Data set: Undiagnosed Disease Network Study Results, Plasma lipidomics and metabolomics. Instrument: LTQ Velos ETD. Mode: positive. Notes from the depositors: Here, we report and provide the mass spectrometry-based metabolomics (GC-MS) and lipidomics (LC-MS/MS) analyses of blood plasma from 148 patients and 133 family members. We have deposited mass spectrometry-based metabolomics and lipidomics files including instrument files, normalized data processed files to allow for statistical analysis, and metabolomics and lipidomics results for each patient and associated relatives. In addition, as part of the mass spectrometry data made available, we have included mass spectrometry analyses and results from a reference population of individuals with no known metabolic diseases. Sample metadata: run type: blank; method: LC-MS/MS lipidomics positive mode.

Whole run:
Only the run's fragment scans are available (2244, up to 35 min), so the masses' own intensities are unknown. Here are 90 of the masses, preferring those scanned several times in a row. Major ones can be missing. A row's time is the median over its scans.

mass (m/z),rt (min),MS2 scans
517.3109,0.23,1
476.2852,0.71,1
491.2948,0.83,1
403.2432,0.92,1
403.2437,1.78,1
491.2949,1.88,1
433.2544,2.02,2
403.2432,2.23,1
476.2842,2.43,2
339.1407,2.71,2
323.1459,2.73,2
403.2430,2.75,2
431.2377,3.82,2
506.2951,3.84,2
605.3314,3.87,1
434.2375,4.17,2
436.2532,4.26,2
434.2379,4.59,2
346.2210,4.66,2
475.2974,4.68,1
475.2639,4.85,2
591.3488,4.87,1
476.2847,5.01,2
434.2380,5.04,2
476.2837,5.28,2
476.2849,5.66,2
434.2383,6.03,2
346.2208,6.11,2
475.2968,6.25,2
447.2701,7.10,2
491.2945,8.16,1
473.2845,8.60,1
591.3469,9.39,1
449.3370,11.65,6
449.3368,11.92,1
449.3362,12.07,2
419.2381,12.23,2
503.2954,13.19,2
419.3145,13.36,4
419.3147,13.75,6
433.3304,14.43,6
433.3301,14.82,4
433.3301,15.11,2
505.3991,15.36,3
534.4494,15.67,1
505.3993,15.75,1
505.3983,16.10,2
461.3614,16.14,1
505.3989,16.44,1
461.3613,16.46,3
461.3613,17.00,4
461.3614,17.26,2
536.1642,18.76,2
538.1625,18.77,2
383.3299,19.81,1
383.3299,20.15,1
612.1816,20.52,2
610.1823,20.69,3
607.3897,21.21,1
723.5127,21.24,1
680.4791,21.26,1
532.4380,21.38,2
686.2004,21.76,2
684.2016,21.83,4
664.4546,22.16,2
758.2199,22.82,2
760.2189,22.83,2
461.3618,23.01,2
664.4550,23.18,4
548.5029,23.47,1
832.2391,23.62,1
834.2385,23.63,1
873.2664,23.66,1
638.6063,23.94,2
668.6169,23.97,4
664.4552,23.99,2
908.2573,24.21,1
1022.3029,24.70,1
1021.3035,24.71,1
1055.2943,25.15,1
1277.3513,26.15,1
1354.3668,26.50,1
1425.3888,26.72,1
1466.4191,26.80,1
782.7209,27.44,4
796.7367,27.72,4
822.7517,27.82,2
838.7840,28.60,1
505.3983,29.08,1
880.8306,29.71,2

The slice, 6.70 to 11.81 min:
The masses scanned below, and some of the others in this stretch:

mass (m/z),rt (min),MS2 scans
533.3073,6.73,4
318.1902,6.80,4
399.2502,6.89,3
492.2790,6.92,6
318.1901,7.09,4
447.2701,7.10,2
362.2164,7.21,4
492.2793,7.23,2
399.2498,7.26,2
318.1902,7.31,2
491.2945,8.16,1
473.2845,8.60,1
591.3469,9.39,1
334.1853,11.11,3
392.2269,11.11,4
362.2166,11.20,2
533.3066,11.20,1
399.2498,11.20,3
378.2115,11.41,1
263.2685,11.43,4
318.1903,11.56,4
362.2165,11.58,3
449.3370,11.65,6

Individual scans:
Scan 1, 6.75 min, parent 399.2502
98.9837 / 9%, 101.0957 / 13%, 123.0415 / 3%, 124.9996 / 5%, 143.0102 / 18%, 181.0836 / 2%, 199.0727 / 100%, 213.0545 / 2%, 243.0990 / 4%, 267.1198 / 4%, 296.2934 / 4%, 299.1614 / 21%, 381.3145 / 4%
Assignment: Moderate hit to Tri(butoxyethyl)phosphate, CCCCOCCOP(=O)(OCCOCCCC)OCCOCCCC; C18H39O7P as [M+H]+. The formula is firmer than the structure. (Organic acids and derivatives / Organic phosphoric acids and derivatives)

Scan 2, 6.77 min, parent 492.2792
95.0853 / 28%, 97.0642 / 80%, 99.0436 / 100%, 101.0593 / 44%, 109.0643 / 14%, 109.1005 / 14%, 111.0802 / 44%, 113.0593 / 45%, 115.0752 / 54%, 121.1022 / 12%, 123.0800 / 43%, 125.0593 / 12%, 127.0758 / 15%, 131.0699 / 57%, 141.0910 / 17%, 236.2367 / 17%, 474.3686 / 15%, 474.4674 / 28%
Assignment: Composition C23H42NO10+; not identified further.

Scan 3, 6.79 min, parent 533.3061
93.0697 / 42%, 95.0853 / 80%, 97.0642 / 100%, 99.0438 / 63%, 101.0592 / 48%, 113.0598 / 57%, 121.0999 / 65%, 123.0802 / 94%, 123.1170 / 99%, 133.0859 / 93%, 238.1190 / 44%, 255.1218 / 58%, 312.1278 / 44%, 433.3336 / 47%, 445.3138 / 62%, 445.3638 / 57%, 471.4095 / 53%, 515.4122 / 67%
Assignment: Composition C25H45N2O10+; not identified further. This ion alone may not settle the call.

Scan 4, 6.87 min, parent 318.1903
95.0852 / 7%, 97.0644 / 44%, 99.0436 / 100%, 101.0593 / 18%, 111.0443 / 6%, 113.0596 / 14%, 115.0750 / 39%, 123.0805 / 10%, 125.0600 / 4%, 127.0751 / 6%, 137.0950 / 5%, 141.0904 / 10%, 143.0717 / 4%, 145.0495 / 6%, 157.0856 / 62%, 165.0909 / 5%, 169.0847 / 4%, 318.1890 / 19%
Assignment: Composition C15H28NO6+; not identified further.

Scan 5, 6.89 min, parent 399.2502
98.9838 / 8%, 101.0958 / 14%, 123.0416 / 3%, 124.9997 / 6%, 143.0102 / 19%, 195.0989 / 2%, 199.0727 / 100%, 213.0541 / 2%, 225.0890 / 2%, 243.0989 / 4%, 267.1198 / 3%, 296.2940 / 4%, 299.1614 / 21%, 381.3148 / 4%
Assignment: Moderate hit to Tri(butoxyethyl)phosphate, CCCCOCCOP(=O)(OCCOCCCC)OCCOCCCC; C18H39O7P as [M+H]+. The formula is firmer than the structure.

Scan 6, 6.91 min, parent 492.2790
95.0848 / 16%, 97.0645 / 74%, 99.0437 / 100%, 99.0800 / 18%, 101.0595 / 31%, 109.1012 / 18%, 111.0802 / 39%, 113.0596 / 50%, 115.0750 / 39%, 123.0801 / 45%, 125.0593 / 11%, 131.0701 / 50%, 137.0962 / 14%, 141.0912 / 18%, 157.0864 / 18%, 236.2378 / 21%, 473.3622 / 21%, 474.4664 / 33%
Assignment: Composition C23H42NO10+; not identified further.

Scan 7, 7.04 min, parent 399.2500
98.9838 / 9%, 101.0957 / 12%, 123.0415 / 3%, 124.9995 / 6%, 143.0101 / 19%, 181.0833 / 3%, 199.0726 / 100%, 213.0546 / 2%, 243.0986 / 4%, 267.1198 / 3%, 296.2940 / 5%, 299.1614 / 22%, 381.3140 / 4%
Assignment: Formula C18H39O7P, ion [M+H]+. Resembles Tri(butoxyethyl)phosphate (O(CCOCCCC)P(=O)(OCCOCCCC)OCCOCCCC) but not peak for peak; possibly an isomer.

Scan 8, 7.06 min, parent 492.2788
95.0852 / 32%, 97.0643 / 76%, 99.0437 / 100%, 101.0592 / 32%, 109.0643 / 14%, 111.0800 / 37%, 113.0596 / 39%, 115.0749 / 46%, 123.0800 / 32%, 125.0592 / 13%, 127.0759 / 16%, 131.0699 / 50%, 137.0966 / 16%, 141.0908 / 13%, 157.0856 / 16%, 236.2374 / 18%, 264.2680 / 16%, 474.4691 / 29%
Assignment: Composition C23H42NO10+; not identified further.

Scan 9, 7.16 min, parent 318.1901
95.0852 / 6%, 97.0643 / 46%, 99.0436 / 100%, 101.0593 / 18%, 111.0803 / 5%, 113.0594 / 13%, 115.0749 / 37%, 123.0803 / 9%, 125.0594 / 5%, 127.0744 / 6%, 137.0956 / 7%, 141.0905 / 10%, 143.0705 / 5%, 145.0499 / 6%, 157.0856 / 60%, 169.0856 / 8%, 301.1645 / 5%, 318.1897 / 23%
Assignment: Composition C15H28NO6+; not identified further.

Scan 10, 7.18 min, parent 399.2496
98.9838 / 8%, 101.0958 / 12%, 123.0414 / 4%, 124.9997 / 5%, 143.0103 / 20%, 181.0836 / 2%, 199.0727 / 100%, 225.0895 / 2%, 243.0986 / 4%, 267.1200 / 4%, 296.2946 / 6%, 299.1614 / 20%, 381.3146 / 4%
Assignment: Formula C18H39O7P, ion [M+H]+. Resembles Tri(butoxyethyl)phosphate (CCCCOCCOP(=O)(OCCOCCCC)OCCOCCCC) but not peak for peak; possibly an isomer. (Organic acids and derivatives > Organic phosphoric acids and derivatives)

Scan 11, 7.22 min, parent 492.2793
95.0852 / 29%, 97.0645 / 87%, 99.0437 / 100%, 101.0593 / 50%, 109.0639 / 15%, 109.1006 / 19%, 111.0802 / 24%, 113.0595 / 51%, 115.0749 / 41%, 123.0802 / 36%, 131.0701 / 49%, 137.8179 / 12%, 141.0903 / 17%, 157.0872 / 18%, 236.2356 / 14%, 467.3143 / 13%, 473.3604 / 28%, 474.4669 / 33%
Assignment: Composition C23H42NO10+; not identified further.

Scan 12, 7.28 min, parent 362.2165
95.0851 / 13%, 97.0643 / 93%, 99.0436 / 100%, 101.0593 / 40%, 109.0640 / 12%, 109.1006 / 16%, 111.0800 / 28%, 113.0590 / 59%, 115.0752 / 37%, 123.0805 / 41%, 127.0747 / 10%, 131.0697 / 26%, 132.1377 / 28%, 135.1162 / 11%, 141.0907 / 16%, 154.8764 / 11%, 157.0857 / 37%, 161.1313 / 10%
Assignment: Composition C17H32NO7+; not identified further.

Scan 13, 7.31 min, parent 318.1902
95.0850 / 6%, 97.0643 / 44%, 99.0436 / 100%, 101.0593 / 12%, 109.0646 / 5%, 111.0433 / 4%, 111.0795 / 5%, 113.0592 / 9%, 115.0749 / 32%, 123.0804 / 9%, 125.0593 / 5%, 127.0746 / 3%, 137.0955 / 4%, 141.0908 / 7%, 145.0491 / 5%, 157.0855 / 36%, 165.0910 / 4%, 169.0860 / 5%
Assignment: Ion C15H28NO6+, likely [M+NH4]+ of C15H24O6; structure open.

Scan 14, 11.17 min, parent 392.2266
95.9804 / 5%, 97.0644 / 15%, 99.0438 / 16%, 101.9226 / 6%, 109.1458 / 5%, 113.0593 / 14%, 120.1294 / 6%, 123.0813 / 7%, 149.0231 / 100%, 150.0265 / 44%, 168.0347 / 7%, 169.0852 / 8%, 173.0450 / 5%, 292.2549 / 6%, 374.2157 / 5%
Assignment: Best ion formula, uncertain: C18H34NO8+. The call may need more than this one scan.
Candidates for C18H30O8 [M+NH4]+, with the chance of each: 26% C=C(C)C(=O)OCCOCCOCCOCCOCCOC(=O)C(=C)C; 74% other

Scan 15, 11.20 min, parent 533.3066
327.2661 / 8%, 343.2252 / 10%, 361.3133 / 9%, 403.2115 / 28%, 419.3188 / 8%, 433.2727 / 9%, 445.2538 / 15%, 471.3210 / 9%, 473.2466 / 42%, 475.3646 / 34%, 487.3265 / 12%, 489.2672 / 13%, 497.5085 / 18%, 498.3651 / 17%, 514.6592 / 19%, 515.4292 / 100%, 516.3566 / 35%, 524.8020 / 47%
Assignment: Best ion formula, uncertain: C28H46NaO8+. A better scan would help confirm this.

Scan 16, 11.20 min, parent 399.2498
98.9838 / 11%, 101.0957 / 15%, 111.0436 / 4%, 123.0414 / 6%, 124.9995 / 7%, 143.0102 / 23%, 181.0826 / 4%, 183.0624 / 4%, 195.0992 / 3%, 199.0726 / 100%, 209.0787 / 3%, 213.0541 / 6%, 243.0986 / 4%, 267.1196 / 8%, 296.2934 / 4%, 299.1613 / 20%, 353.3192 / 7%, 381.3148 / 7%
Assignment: [M+H]+ of C18H39O7P, probably Tri(butoxyethyl)phosphate, CCCCOCCOP(=O)(OCCOCCCC)OCCOCCCC.
Candidates for C18H39O7P [M+H]+, with the chance of each: 89% Tri(butoxyethyl)phosphate, CCCCOCCOP(=O)(OCCOCCCC)OCCOCCCC; 11% other

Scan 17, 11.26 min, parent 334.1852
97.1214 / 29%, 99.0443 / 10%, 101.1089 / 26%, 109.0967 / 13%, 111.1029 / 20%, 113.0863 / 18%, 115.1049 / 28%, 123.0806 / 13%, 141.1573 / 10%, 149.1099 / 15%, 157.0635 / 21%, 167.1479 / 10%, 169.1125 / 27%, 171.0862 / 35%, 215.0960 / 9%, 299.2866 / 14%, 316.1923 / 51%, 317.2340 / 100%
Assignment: By mass alone: 123.0806 C8H11O+, 99.0443 C5H7O2+.

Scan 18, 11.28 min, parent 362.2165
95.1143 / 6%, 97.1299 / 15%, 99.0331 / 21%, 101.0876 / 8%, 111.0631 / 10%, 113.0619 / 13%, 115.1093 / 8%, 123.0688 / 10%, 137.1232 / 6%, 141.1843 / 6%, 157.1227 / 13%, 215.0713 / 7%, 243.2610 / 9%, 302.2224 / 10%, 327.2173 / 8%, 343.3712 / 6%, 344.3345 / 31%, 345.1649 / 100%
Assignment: Composition C17H32NO7+; not identified further. A better scan would help confirm this.

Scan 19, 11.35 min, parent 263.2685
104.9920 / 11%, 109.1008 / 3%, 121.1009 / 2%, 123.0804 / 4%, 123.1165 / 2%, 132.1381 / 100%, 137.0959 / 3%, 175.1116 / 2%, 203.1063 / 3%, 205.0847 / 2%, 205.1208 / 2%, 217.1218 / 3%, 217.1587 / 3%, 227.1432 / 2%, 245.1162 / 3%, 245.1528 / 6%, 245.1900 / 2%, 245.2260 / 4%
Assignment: Best ion formula, uncertain: C14H35N2O2+.

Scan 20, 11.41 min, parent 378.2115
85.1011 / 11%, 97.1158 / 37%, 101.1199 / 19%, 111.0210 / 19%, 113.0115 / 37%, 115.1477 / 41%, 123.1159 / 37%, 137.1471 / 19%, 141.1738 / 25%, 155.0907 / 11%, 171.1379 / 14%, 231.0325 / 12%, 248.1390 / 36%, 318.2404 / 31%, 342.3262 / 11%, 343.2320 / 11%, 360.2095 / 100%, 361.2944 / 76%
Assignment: By mass alone: 171.1379 C10H19O2+, 123.1159 C9H15+, 115.1477 C8H19+, 85.1011 C6H13+.

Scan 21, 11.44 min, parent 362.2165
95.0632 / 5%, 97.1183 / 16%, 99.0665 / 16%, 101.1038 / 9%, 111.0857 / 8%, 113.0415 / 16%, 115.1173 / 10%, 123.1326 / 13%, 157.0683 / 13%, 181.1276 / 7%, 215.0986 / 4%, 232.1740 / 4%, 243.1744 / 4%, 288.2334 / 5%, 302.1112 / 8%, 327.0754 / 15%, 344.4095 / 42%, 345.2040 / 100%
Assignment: Composition C17H32NO7+; not identified further. A better scan would help confirm this.

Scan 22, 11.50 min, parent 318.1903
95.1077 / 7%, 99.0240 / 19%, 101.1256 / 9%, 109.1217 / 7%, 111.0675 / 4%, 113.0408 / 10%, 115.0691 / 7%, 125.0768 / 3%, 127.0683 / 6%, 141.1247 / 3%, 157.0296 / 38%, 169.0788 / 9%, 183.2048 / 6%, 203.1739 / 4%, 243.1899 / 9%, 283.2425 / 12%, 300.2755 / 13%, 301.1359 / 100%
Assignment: Composition C15H28NO6+; not identified further. A better scan would help confirm this. Some main peaks are unassigned, so the spectrum may be mixed.

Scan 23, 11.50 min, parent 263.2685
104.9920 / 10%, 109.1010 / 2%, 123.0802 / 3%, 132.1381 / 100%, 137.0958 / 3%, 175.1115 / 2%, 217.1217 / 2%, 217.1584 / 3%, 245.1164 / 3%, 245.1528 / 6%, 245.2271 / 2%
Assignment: Best ion formula, uncertain: C14H35N2O2+.

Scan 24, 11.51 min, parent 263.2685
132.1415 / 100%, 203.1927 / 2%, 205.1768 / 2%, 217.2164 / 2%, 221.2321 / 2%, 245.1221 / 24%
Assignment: Best ion formula, uncertain: C14H35N2O2+. A better scan would help confirm this. Some main peaks are unassigned, so the spectrum may be mixed.

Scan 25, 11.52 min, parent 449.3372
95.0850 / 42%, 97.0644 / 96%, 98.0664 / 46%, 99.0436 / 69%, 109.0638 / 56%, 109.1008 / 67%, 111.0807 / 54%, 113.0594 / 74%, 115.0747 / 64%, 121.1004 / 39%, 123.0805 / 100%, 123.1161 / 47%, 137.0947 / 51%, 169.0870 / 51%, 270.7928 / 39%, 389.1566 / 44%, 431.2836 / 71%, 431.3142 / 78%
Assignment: Best ion formula, uncertain: C26H45N2O4+. A better scan would help confirm this.

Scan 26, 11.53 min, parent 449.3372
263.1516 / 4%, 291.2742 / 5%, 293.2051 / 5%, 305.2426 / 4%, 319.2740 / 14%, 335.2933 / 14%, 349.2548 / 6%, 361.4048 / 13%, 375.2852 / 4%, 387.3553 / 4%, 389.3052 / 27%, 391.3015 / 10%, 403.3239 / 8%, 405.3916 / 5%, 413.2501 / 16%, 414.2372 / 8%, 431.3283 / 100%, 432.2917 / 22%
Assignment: Best ion formula, uncertain: C26H45N2O4+. A better scan would help confirm this.

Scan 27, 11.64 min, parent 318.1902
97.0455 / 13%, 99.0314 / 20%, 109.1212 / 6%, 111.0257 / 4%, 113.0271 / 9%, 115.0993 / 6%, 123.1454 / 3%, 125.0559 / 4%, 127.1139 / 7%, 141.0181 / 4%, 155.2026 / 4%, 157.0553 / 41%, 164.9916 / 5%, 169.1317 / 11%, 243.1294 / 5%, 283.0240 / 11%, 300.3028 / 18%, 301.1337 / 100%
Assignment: Composition C15H28NO6+; not identified further. A better scan would help confirm this. Some main peaks are unassigned, so the spectrum may be mixed.

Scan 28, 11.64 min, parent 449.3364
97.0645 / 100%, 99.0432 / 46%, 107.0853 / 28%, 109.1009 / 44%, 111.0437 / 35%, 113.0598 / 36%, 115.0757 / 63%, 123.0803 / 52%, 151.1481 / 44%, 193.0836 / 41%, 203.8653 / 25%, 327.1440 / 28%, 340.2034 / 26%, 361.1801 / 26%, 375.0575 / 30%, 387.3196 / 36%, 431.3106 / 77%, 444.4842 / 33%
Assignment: Best ion formula, uncertain: C26H45N2O4+.

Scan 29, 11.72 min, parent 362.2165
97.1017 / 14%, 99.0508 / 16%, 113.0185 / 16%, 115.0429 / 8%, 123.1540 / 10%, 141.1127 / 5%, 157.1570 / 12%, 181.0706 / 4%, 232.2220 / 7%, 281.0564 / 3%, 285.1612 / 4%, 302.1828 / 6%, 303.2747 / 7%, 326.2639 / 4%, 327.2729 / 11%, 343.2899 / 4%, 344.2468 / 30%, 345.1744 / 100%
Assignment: Composition C17H32NO7+; not identified further. A better scan would help confirm this.

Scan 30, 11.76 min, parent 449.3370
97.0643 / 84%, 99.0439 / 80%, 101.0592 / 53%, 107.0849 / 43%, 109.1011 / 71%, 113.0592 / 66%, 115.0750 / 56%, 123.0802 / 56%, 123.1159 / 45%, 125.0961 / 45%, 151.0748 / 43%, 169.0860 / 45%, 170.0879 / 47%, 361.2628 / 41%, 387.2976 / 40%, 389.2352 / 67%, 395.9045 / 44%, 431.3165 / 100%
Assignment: Best ion formula, uncertain: C26H45N2O4+. A better scan would help confirm this.

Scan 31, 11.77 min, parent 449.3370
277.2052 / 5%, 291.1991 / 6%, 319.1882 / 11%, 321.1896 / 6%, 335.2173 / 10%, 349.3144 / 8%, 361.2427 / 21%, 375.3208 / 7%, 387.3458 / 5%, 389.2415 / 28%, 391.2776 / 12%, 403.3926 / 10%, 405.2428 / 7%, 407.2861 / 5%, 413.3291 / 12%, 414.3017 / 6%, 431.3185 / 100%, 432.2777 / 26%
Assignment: Best ion formula, uncertain: C26H45N2O4+. A better scan would help confirm this.

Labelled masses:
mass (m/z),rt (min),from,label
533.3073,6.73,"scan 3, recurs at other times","probably C25H45N2O10+ (perhaps background, or a peak's tail)"
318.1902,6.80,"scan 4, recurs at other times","C15H28NO6+ (perhaps background, or a peak's tail)"
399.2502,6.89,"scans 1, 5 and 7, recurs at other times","tentatively Tri(butoxyethyl)phosphate or an isomer, C18H39O7P [M+H]+, usually a lab contaminant (perhaps background, or a peak's tail)"
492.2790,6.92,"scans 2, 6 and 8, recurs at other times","C23H42NO10+ (perhaps background, or a peak's tail)"
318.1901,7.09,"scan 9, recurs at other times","C15H28NO6+ (perhaps background, or a peak's tail)"
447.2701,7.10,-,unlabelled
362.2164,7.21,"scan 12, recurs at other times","C17H32NO7+ (perhaps background, or a peak's tail)"
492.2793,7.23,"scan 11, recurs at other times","C23H42NO10+ (perhaps background, or a peak's tail)"
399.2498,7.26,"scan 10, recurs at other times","tentatively Tri(butoxyethyl)phosphate or an isomer, C18H39O7P [M+H]+, usually a lab contaminant (perhaps background, or a peak's tail)"
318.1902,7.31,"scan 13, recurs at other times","probably C15H24O6 [M+NH4]+ (perhaps background, or a peak's tail)"
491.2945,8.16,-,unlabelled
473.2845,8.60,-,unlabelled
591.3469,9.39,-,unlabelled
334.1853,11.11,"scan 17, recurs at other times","unlabelled (perhaps background, or a peak's tail)"
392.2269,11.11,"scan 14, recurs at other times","tentatively C18H34NO8+ (perhaps background, or a peak's tail)"
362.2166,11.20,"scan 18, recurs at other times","probably C17H32NO7+ (perhaps background, or a peak's tail)"
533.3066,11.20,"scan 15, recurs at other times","tentatively C28H46NaO8+ (perhaps background, or a peak's tail)"
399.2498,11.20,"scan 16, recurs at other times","likely Tri(butoxyethyl)phosphate, C18H39O7P [M+H]+, usually a lab contaminant (perhaps background, or a peak's tail)"
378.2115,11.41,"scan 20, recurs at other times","unlabelled (perhaps background, or a peak's tail)"
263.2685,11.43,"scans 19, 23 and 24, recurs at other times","tentatively C14H35N2O2+ (perhaps background, or a peak's tail)"
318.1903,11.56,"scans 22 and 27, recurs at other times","probably C15H28NO6+ (the spectrum may be mixed) (perhaps background, or a peak's tail)"
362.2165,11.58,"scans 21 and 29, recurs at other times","probably C17H32NO7+ (perhaps background, or a peak's tail)"
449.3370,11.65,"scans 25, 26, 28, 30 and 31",tentatively C26H45N2O4+